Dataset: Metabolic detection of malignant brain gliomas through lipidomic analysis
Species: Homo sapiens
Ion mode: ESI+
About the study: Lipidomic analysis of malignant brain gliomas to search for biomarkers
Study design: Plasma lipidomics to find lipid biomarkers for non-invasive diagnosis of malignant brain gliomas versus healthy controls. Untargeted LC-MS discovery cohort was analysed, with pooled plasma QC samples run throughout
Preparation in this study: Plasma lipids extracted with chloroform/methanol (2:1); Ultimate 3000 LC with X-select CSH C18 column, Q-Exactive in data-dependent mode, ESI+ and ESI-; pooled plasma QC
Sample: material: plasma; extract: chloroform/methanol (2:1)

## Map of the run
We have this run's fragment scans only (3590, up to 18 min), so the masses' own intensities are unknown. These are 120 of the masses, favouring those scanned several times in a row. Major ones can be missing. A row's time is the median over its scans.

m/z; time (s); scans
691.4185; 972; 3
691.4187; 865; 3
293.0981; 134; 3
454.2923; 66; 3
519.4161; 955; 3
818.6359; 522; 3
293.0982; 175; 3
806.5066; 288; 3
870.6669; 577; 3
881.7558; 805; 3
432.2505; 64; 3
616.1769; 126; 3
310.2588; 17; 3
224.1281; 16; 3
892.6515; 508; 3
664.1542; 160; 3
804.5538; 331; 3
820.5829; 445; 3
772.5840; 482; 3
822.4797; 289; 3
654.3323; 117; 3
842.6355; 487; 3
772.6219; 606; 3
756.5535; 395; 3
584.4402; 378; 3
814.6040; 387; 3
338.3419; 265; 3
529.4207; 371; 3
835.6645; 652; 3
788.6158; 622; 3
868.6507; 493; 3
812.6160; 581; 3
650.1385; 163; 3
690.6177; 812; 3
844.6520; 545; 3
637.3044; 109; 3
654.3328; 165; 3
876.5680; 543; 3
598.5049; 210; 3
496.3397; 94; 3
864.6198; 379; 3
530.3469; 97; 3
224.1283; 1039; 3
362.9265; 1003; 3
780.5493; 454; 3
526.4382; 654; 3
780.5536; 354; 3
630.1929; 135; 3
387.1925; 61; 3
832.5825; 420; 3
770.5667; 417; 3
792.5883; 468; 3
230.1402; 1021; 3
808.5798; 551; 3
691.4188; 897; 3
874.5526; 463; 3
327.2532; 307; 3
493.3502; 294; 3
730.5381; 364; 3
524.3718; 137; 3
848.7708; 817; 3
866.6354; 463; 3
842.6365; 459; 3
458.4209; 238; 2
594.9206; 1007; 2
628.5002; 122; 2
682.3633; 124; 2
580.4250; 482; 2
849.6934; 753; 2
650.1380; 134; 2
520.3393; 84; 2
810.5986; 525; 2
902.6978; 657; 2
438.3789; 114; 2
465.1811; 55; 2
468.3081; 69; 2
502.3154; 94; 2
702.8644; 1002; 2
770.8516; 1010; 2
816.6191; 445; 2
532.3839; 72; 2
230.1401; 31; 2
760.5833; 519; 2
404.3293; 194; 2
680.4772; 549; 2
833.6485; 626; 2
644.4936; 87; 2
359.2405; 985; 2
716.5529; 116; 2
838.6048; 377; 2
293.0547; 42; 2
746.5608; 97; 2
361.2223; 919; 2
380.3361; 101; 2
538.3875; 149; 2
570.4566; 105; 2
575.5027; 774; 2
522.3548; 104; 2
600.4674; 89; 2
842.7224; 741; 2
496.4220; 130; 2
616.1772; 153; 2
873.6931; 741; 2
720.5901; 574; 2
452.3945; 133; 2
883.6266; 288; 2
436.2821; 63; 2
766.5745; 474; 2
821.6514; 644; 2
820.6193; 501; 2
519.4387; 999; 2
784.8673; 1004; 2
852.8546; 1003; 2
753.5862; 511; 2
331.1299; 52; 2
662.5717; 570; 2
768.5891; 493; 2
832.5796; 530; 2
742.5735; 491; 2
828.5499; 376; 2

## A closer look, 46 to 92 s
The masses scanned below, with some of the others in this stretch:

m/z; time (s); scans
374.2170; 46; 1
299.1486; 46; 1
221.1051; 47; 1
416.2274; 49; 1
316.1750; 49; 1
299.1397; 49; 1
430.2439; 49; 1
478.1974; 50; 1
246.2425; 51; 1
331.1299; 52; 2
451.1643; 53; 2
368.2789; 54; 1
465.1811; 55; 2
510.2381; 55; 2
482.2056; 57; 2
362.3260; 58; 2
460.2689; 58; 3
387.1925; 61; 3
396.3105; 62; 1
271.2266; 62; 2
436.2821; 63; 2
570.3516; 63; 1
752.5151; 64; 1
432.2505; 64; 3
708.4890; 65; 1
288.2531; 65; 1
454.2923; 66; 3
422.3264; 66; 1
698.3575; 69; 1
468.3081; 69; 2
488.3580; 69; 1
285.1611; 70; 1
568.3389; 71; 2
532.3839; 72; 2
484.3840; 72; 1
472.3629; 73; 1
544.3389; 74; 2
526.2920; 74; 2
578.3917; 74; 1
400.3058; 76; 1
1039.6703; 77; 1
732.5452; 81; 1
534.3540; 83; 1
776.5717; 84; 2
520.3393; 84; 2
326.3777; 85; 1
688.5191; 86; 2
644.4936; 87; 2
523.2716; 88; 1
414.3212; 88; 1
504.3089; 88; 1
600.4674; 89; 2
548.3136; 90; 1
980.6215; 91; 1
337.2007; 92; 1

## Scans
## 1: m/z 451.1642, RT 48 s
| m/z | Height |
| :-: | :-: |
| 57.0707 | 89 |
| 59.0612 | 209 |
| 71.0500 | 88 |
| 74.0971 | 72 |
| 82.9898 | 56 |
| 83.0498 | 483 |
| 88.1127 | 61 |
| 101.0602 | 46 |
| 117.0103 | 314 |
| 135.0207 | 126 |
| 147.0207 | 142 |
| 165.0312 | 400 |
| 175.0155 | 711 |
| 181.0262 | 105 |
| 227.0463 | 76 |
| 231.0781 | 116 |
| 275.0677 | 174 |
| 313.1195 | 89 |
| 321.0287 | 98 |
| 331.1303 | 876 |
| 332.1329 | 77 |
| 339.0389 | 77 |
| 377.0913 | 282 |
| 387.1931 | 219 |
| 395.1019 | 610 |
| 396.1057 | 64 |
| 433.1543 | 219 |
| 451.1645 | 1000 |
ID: Ion formula probably C19H33O8P2+.
Assigned peaks:
- 57.0707 C4H9+
- 71.0500 C4H7O+
- 82.9898 H4O3P+
- 83.0498 C5H7O+
- 101.0602 C5H9O2+
- 135.0207 C4H8O3P+
- 147.0207 C5H8O3P+
- 165.0312 C5H10O4P+
- 175.0155 C6H8O4P+
- 181.0262 C5H10O5P+
- 227.0463 C10H12O4P+
- 231.0781 C10H16O4P+
- 313.1195 C15H22O5P+ loss of C4H11O3P
- 321.0287 C11H15O7P2+ loss of C8H18O
- 339.0389 C11H17O8P2+ loss of C8H16
- 377.0913 C15H23O7P2+ loss of C4H10O
- 395.1019 C15H25O8P2+ loss of C4H8
- 433.1543 C19H31O7P2+ loss of H2O
- 451.1645 C19H33O8P2+ (precursor)

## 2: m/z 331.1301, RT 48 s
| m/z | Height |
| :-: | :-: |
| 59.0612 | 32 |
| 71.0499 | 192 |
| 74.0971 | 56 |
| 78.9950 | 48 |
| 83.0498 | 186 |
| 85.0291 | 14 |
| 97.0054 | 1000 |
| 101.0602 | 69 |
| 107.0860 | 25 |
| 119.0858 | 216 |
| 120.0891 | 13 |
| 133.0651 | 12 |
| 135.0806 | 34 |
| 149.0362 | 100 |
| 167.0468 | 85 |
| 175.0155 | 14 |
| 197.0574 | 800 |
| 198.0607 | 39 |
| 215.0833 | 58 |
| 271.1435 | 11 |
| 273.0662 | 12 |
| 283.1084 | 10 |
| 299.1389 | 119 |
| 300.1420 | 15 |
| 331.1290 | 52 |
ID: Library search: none. Candidate ion formulas, none certain: C15H24O6P+, score 0.62. Top candidate: [M+H]+ of C15H23O6P. If C15H24O6P+: fragment formulas: 215.0833 C10H16O3P+, 197.0574 C6H14O5P+, 167.0468 C5H12O4P+, 149.0362 C5H10O3P+, 119.0858 C9H11+, 101.0602 C5H9O2+, 97.0054 CH6O3P+, 83.0498 C5H7O+, 71.0499 C4H7O+.

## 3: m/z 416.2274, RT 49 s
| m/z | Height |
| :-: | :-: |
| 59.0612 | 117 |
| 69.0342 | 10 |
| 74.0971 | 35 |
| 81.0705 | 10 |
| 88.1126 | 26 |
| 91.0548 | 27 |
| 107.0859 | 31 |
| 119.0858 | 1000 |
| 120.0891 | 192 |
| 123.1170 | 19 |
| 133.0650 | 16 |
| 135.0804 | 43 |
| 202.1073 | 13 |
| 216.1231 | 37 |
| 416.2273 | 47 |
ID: Ion formula C20H34NO8+; adduct and structure open. This scan alone may not settle the call.
Assigned peaks:
- 119.0858 C9H11+
- 135.0804 C9H11O+
- 416.2273 C20H34NO8+ (precursor)

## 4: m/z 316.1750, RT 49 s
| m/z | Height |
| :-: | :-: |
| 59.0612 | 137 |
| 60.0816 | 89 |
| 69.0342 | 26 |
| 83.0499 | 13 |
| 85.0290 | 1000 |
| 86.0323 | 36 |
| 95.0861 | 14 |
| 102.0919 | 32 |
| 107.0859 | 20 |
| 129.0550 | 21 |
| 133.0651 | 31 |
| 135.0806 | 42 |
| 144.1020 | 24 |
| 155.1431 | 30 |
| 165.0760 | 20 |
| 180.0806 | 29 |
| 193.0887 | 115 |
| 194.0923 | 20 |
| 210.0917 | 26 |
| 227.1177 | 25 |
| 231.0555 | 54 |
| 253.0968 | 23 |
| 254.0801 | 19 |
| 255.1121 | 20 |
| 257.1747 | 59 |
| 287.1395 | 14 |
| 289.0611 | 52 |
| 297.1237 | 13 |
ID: CAR 8:2;O2, C15H25NO6, [M+H]+; acylcarnitine by its class-specific fragments.
Assigned peaks:
- 60.0816 C3H10N+
- 85.0290 C4H5O2+
- 135.0806 C9H11O+ loss of C6H15NO5
- 257.1747 C14H25O4+ loss of CHNO2

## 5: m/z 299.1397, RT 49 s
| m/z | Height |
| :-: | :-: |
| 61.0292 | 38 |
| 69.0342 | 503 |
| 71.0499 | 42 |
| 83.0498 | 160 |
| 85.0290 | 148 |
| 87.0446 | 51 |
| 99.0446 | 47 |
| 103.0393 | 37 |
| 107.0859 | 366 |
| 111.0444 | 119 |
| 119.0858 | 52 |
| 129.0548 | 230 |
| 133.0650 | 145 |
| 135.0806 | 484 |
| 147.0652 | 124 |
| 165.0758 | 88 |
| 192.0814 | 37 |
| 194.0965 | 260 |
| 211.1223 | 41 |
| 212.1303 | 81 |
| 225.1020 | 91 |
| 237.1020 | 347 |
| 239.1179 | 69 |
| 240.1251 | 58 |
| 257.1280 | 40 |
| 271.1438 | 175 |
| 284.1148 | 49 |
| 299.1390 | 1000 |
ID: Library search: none. Candidate ion formulas, none certain: C17H19N2O3+, score 0.29. Small ions: 119.0858 C9H11+, 107.0859 C8H11+, 103.0393 C4H7O3+, 87.0446 C4H7O2+, 85.0290 C4H5O2+, 83.0498 C5H7O+, 71.0499 C4H7O+, 69.0342 C4H5O+, 61.0292 C2H5O2+.

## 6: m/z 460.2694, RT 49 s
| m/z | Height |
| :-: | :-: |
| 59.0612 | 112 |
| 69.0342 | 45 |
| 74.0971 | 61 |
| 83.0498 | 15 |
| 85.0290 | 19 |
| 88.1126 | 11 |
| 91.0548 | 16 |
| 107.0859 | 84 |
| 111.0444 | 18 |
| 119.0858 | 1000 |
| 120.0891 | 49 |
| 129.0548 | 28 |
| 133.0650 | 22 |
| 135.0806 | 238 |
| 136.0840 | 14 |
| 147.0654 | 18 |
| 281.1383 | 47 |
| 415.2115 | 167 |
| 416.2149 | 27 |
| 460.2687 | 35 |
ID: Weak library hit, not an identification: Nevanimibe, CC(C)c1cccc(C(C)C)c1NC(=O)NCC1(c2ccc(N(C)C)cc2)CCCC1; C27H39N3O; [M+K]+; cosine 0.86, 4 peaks. Formula: undetermined. Small ions: 119.0858 C9H11+, 107.0859 C8H11+, 74.0971 C4H12N+, 59.0612 C2H7N2+.

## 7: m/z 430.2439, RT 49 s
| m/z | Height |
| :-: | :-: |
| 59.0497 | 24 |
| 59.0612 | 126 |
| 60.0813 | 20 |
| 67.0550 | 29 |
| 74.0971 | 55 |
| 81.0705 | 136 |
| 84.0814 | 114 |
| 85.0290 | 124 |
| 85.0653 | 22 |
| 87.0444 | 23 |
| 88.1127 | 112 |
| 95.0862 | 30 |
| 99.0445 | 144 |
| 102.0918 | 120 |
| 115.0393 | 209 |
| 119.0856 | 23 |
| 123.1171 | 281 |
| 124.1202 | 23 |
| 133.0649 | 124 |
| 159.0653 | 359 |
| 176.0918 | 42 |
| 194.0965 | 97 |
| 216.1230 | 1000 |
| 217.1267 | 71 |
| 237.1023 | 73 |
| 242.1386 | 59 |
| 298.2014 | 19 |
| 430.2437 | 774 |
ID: Likely COC(=O)CCC(=O)OCCN1C(C)(C)CC(OC(=O)CCC(=O)OC)CC1(C)C (C21H35NO8, [M+H]+).
Assigned peaks:
- 74.0971 C4H12N+
- 81.0705 C6H9+
- 84.0814 C5H10N+ tetrahydropyridinium (piperidine type)
- 85.0290 C4H5O2+
- 88.1127 C5H14N+
- 99.0445 C5H7O2+
- 102.0918 C5H12NO+
- 115.0393 C5H7O3+ (piece *C(=O)CCC(=O)OC)
- 123.1171 C9H15+
- 133.0649 C9H9O+
- 159.0653 C7H11O4+ (piece *CCOC(=O)CCC(=O)OC)
- 176.0918 C7H14NO4+
- 194.0965 C14H12N+
- 216.1230 C10H18NO4+
- 242.1386 C12H20NO4+ loss of C9H16O4
- 430.2437 C21H36NO8+ (precursor)
Ranked candidates for C21H35NO8 [M+H]+:
- COC(=O)CCC(=O)OCCN1C(C)(C)CC(OC(=O)CCC(=O)OC)CC1(C)C: 0.75
- not listed: 0.25

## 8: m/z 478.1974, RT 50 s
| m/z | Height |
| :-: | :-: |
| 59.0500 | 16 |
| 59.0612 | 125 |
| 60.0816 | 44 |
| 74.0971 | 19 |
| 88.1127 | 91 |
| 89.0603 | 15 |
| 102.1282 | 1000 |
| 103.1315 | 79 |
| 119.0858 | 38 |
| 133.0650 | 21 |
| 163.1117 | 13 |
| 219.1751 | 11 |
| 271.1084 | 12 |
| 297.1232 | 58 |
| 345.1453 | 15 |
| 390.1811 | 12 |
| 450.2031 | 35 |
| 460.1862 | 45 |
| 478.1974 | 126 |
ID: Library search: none. Candidate ion formulas, none certain: C26H28N3O6+, score 0.27. Small ions: 102.1282 C6H16N+, 88.1127 C5H14N+, 59.0612 C2H7N2+.

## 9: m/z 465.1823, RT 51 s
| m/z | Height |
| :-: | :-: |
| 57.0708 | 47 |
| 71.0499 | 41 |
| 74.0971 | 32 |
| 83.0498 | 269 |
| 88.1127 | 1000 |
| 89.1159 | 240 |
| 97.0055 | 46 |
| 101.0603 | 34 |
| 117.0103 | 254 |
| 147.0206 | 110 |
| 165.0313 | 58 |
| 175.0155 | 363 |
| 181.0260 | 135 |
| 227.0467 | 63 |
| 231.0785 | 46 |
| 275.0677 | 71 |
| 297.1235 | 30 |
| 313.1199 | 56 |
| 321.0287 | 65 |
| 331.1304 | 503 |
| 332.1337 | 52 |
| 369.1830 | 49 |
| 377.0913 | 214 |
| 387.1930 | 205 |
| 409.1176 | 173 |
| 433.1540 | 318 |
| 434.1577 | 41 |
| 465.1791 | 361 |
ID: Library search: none. Formula: undetermined. Small ions: 88.1127 C5H14N+, 83.0498 C5H7O+.

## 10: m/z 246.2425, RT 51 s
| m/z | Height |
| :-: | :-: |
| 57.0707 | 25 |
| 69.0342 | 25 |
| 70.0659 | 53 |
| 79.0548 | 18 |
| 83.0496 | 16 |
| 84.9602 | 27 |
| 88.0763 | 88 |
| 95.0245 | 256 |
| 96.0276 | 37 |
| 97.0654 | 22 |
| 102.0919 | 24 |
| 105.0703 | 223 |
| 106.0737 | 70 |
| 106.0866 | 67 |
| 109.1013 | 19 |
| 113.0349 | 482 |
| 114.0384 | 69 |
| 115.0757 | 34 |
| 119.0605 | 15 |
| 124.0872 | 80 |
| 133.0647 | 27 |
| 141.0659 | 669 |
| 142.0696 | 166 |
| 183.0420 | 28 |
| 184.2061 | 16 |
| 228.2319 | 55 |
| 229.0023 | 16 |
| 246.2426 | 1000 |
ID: Ion formula C14H32NO2+; adduct and structure open. Much of the strong signal is not assigned to this ion.

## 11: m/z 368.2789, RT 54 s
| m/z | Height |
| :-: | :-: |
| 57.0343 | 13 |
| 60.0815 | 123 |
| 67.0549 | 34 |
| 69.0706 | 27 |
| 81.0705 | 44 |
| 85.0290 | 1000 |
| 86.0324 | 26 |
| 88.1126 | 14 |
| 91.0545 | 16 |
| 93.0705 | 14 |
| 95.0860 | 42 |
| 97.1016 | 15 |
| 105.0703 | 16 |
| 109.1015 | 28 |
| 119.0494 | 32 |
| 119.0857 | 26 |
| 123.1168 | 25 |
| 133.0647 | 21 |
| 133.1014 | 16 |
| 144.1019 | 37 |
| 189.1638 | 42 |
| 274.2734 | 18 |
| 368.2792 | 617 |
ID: Ion formula C21H38NO4+; adduct and structure open. Class: Fatty Acyls.
Assigned peaks:
- 60.0815 C3H10N+
- 81.0705 C6H9+
- 85.0290 C4H5O2+
- 95.0860 C7H11+
- 189.1638 C14H21+ loss of C7H17NO4
- 368.2792 C21H38NO4+ (precursor)

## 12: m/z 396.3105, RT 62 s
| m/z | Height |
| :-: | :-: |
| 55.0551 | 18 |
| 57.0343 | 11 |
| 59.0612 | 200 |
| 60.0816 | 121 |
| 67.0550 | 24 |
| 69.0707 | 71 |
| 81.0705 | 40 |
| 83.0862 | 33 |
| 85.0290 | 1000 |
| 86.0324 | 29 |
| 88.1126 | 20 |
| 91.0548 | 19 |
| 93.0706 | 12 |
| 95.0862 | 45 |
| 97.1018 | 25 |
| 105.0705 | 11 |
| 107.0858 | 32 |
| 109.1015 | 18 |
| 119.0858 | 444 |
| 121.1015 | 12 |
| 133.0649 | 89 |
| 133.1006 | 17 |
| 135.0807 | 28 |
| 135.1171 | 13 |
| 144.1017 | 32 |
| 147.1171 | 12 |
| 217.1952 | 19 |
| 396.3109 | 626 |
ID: Ion formula C23H42NO4+; adduct and structure open.
Assigned peaks:
- 60.0816 C3H10N+
- 69.0707 C5H9+
- 85.0290 C4H5O2+
- 95.0862 C7H11+
- 119.0858 C9H11+
- 133.0649 C9H9O+
- 396.3109 C23H42NO4+ (precursor)

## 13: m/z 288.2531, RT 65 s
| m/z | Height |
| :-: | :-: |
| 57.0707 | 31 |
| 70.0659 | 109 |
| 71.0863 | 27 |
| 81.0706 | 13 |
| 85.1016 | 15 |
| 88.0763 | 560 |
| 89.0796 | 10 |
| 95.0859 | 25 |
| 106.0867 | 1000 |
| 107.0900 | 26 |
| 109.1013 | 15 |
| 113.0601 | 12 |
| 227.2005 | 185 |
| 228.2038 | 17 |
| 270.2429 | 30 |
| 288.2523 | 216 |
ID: Level 2: Lauryl diethanolamide | C16H33NO3 | [M+H]+ | CCCCCCCCCCCC(=O)N(CCO)CCO The spectrum does not place double bonds or branches.
Assigned peaks:
- 57.0707 C4H9+
- 70.0659 C4H8N+
- 71.0863 C5H11+
- 81.0706 C6H9+
- 85.1016 C6H13+
- 88.0763 C4H10NO+
- 95.0859 C7H11+
- 106.0867 C4H12NO2+ loss of C12H22O
- 109.1013 C8H13+
- 227.2005 C14H27O2+ loss of C2H7NO
- 270.2429 C16H32NO2+ loss of H2O
- 288.2523 C16H34NO3+ (precursor)

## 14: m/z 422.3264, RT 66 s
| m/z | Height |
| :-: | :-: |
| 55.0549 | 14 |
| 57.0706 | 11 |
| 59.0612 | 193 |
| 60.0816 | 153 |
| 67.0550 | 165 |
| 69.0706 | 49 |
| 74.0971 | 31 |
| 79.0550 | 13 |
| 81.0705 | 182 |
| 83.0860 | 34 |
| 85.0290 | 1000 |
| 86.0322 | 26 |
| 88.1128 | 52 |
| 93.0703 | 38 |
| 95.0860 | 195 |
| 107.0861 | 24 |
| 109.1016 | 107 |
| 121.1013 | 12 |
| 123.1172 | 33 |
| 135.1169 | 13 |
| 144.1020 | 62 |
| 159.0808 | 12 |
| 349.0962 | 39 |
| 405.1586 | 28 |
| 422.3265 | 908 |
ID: Ion formula C25H44NO4+; adduct and structure open. Class: Fatty Acyls.
Assigned peaks:
- 60.0816 C3H10N+
- 67.0550 C5H7+
- 69.0706 C5H9+
- 81.0705 C6H9+
- 85.0290 C4H5O2+
- 88.1128 C5H14N+
- 95.0860 C7H11+
- 109.1016 C8H13+
- 144.1020 C7H14NO2+
- 422.3265 C25H44NO4+ (precursor)

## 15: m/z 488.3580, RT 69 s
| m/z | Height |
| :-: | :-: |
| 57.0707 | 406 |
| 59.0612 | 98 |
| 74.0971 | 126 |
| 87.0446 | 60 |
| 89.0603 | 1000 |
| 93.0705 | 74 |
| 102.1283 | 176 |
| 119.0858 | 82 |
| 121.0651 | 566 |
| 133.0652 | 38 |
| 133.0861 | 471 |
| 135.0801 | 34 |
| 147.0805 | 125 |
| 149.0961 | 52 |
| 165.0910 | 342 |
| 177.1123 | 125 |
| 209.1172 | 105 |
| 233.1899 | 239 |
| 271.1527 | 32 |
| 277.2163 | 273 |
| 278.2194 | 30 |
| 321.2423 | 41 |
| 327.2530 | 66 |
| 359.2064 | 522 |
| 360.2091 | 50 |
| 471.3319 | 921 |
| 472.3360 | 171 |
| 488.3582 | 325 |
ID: Ion formula C26H50NO7+; adduct and structure open.
Assigned peaks:
- 57.0707 C4H9+
- 87.0446 C4H7O2+
- 93.0705 C7H9+
- 119.0858 C9H11+
- 121.0651 C8H9O+
- 147.0805 C10H11O+
- 149.0961 C10H13O+
- 165.0910 C10H13O2+
- 209.1172 C12H17O3+
- 233.1899 C16H25O+
- 327.2530 C19H35O4+ loss of C7H15NO3
- 359.2064 C18H31O7+ loss of C8H19N
- 471.3319 C26H47O7+ loss of NH3
- 488.3582 C26H50NO7+ (precursor)

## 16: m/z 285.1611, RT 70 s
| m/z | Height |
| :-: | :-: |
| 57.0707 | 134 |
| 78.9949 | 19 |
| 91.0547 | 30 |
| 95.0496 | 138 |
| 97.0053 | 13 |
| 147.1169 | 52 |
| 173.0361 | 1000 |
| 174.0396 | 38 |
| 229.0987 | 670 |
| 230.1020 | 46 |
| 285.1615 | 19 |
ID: C15H26O3P+; most likely C15H25O3P as [M+H]+. No structure assigned. Class: Benzene and substituted derivatives.
Assigned peaks:
- 57.0707 C4H9+
- 147.1169 C11H15+ loss of C4H11O3P
- 173.0361 C7H10O3P+ loss of C8H16
- 229.0987 C11H18O3P+ loss of C4H8
- 285.1615 C15H26O3P+ (precursor)
Ranked candidates for C15H25O3P [M+H]+:
- (2,4-ditert-butylphenoxy)-methylphosphinic acid, CC(C)(C)c1ccc(OP(C)(=O)O)c(C(C)(C)C)c1: 0.32
- (2,4-ditert-butylphenyl) methyl hydrogen phosphite, COP(O)Oc1ccc(C(C)(C)C)cc1C(C)(C)C: 0.18
- not listed: 0.50

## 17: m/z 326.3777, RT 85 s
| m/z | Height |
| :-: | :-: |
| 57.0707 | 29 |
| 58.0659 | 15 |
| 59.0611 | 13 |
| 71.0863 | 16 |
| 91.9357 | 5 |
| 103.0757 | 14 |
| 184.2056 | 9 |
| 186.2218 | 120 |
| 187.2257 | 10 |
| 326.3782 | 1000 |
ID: Didecyl-dimethylammonium, CCCCCCCCCC[N+](C)(C)CCCCCCCCCC or a close isomer (C22H48N, [M]+).
Assigned peaks:
- 57.0707 C4H9+
- 58.0659 C3H8N+
- 71.0863 C5H11+
- 184.2056 C12H26N+ loss of C10H22
- 186.2218 C12H28N+ loss of C10H20
- 326.3782 C22H48N+ (precursor)

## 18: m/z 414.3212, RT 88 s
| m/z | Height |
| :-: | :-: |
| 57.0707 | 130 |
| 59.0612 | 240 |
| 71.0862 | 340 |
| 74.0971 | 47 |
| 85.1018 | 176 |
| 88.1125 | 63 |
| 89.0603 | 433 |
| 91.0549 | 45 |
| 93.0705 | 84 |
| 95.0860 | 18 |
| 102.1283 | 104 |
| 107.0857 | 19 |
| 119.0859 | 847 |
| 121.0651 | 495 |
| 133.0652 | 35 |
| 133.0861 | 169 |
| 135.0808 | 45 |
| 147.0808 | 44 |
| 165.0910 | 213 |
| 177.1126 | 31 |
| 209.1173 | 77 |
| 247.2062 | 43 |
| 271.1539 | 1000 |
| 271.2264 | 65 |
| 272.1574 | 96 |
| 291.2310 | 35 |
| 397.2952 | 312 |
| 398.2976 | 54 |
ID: Ion formula C23H44NO5+; adduct and structure open.
Assigned peaks:
- 57.0707 C4H9+
- 71.0862 C5H11+
- 85.1018 C6H13+
- 91.0549 C7H7+
- 93.0705 C7H9+
- 119.0859 C9H11+
- 121.0651 C8H9O+
- 135.0808 C9H11O+
- 147.0808 C10H11O+
- 165.0910 C10H13O2+
- 209.1173 C12H17O3+
- 271.1539 C14H23O5+ loss of C9H21N
- 271.2264 C16H31O3+ loss of C7H13NO2
- 397.2952 C23H41O5+ loss of NH3

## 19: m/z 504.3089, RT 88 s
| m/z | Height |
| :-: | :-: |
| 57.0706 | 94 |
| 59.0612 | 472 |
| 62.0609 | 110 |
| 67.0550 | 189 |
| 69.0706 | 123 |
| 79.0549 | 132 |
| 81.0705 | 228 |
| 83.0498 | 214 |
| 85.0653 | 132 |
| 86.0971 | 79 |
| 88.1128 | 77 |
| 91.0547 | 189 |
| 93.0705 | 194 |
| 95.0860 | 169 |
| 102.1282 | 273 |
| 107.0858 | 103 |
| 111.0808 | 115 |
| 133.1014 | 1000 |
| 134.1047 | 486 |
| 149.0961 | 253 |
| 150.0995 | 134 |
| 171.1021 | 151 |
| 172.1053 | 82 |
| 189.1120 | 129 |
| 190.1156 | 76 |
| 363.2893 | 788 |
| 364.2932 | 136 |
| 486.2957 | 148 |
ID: Fragments are those of a lysophosphatidylethanolamine. Mass fits LPE 20:3, C25H46NO7P, as [M+H]+.
Assigned peaks:
- 57.0706 C4H9+
- 62.0609 C2H8NO+
- 67.0550 C5H7+
- 69.0706 C5H9+
- 79.0549 C6H7+
- 81.0705 C6H9+
- 83.0498 C5H7O+
- 85.0653 C5H9O+
- 88.1128 C5H14N+
- 91.0547 C7H7+
- 93.0705 C7H9+
- 95.0860 C7H11+
- 102.1282 C6H16N+
- 107.0858 C8H11+
- 111.0808 C7H11O+
- 133.1014 C10H13+
- 149.0961 C10H13O+
- 171.1021 C9H15O3+
- 189.1120 C9H17O4+
- 363.2893 C23H39O3+ loss of C2H8NO4P

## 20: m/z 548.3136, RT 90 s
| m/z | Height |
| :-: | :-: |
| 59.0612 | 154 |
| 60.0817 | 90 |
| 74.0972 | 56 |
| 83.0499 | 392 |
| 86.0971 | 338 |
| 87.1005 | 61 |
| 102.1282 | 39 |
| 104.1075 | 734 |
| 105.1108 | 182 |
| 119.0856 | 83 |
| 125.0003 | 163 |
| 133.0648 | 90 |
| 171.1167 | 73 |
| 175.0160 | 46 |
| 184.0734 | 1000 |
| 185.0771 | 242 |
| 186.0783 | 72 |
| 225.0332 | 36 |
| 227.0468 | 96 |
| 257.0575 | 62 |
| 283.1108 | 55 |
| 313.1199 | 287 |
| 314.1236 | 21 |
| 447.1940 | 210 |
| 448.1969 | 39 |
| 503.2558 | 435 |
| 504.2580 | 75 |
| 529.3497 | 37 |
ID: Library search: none. Formula: undetermined. Small ions: 119.0856 C9H11+, 104.1075 C5H14NO+, 86.0971 C5H12N+, 83.0499 C5H7O+, 74.0972 C4H12N+, 60.0817 C3H10N+, 59.0612 C2H7N2+. Commonly read as 104.1075 (choline), though other structures fit.

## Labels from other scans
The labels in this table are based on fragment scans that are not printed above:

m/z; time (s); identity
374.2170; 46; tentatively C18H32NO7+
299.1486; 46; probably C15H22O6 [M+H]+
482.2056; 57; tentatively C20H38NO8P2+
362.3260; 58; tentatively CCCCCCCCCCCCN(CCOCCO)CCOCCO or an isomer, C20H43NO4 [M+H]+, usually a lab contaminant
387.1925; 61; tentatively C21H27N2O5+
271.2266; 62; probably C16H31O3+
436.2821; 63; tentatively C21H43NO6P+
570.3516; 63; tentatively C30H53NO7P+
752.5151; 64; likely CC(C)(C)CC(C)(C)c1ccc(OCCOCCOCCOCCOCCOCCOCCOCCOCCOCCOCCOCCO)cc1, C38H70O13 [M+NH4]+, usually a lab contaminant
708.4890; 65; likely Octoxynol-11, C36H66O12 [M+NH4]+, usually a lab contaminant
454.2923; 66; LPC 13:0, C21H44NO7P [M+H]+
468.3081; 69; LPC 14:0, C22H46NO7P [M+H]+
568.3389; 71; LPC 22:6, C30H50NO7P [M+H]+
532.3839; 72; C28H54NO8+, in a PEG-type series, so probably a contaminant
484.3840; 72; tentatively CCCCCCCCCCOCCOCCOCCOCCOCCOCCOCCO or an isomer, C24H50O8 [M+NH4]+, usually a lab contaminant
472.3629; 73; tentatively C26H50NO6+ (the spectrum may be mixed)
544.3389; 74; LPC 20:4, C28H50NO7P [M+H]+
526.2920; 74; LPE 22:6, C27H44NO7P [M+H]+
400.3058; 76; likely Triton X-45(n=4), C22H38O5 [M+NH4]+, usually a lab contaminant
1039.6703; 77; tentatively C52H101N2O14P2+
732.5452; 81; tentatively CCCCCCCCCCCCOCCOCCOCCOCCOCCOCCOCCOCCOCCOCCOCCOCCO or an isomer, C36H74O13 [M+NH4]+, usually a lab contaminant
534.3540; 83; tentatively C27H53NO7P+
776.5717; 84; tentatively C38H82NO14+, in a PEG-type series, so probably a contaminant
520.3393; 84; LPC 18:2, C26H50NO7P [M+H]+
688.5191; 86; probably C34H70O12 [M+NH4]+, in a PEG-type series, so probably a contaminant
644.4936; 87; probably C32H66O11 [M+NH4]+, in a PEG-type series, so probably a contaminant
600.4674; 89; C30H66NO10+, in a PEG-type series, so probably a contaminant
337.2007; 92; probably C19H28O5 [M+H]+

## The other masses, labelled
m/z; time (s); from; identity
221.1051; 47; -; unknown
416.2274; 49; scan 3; probably C20H34NO8+
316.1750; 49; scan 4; CAR 8:2;O2, C15H25NO6 [M+H]+
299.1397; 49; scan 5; unknown
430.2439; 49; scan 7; likely COC(=O)CCC(=O)OCCN1C(C)(C)CC(OC(=O)CCC(=O)OC)CC1(C)C, C21H35NO8 [M+H]+, usually a lab contaminant
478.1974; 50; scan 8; unknown
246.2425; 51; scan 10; probably C14H32NO2+ (the spectrum may be mixed)
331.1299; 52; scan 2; unknown
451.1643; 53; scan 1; tentatively C19H33O8P2+
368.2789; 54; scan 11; C21H38NO4+
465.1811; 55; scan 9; unknown
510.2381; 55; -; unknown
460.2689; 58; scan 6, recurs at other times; unknown (perhaps background, or a peak's tail)
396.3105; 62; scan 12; C23H42NO4+
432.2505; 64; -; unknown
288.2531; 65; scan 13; putatively Lauryl diethanolamide or an isomer, C16H33NO3 [M+H]+, usually a lab contaminant
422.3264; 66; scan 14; C25H44NO4+
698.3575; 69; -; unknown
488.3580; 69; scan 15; C26H50NO7+, in a PEG-type series, so probably a contaminant
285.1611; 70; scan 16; probably C15H25O3P [M+H]+
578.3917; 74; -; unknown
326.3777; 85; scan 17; Didecyl-dimethylammonium or an isomer, C22H48N [M]+, usually a lab contaminant
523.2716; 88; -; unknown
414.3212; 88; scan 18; C23H44NO5+
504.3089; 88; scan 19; LPE 20:3, C25H46NO7P [M+H]+
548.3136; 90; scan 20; unknown
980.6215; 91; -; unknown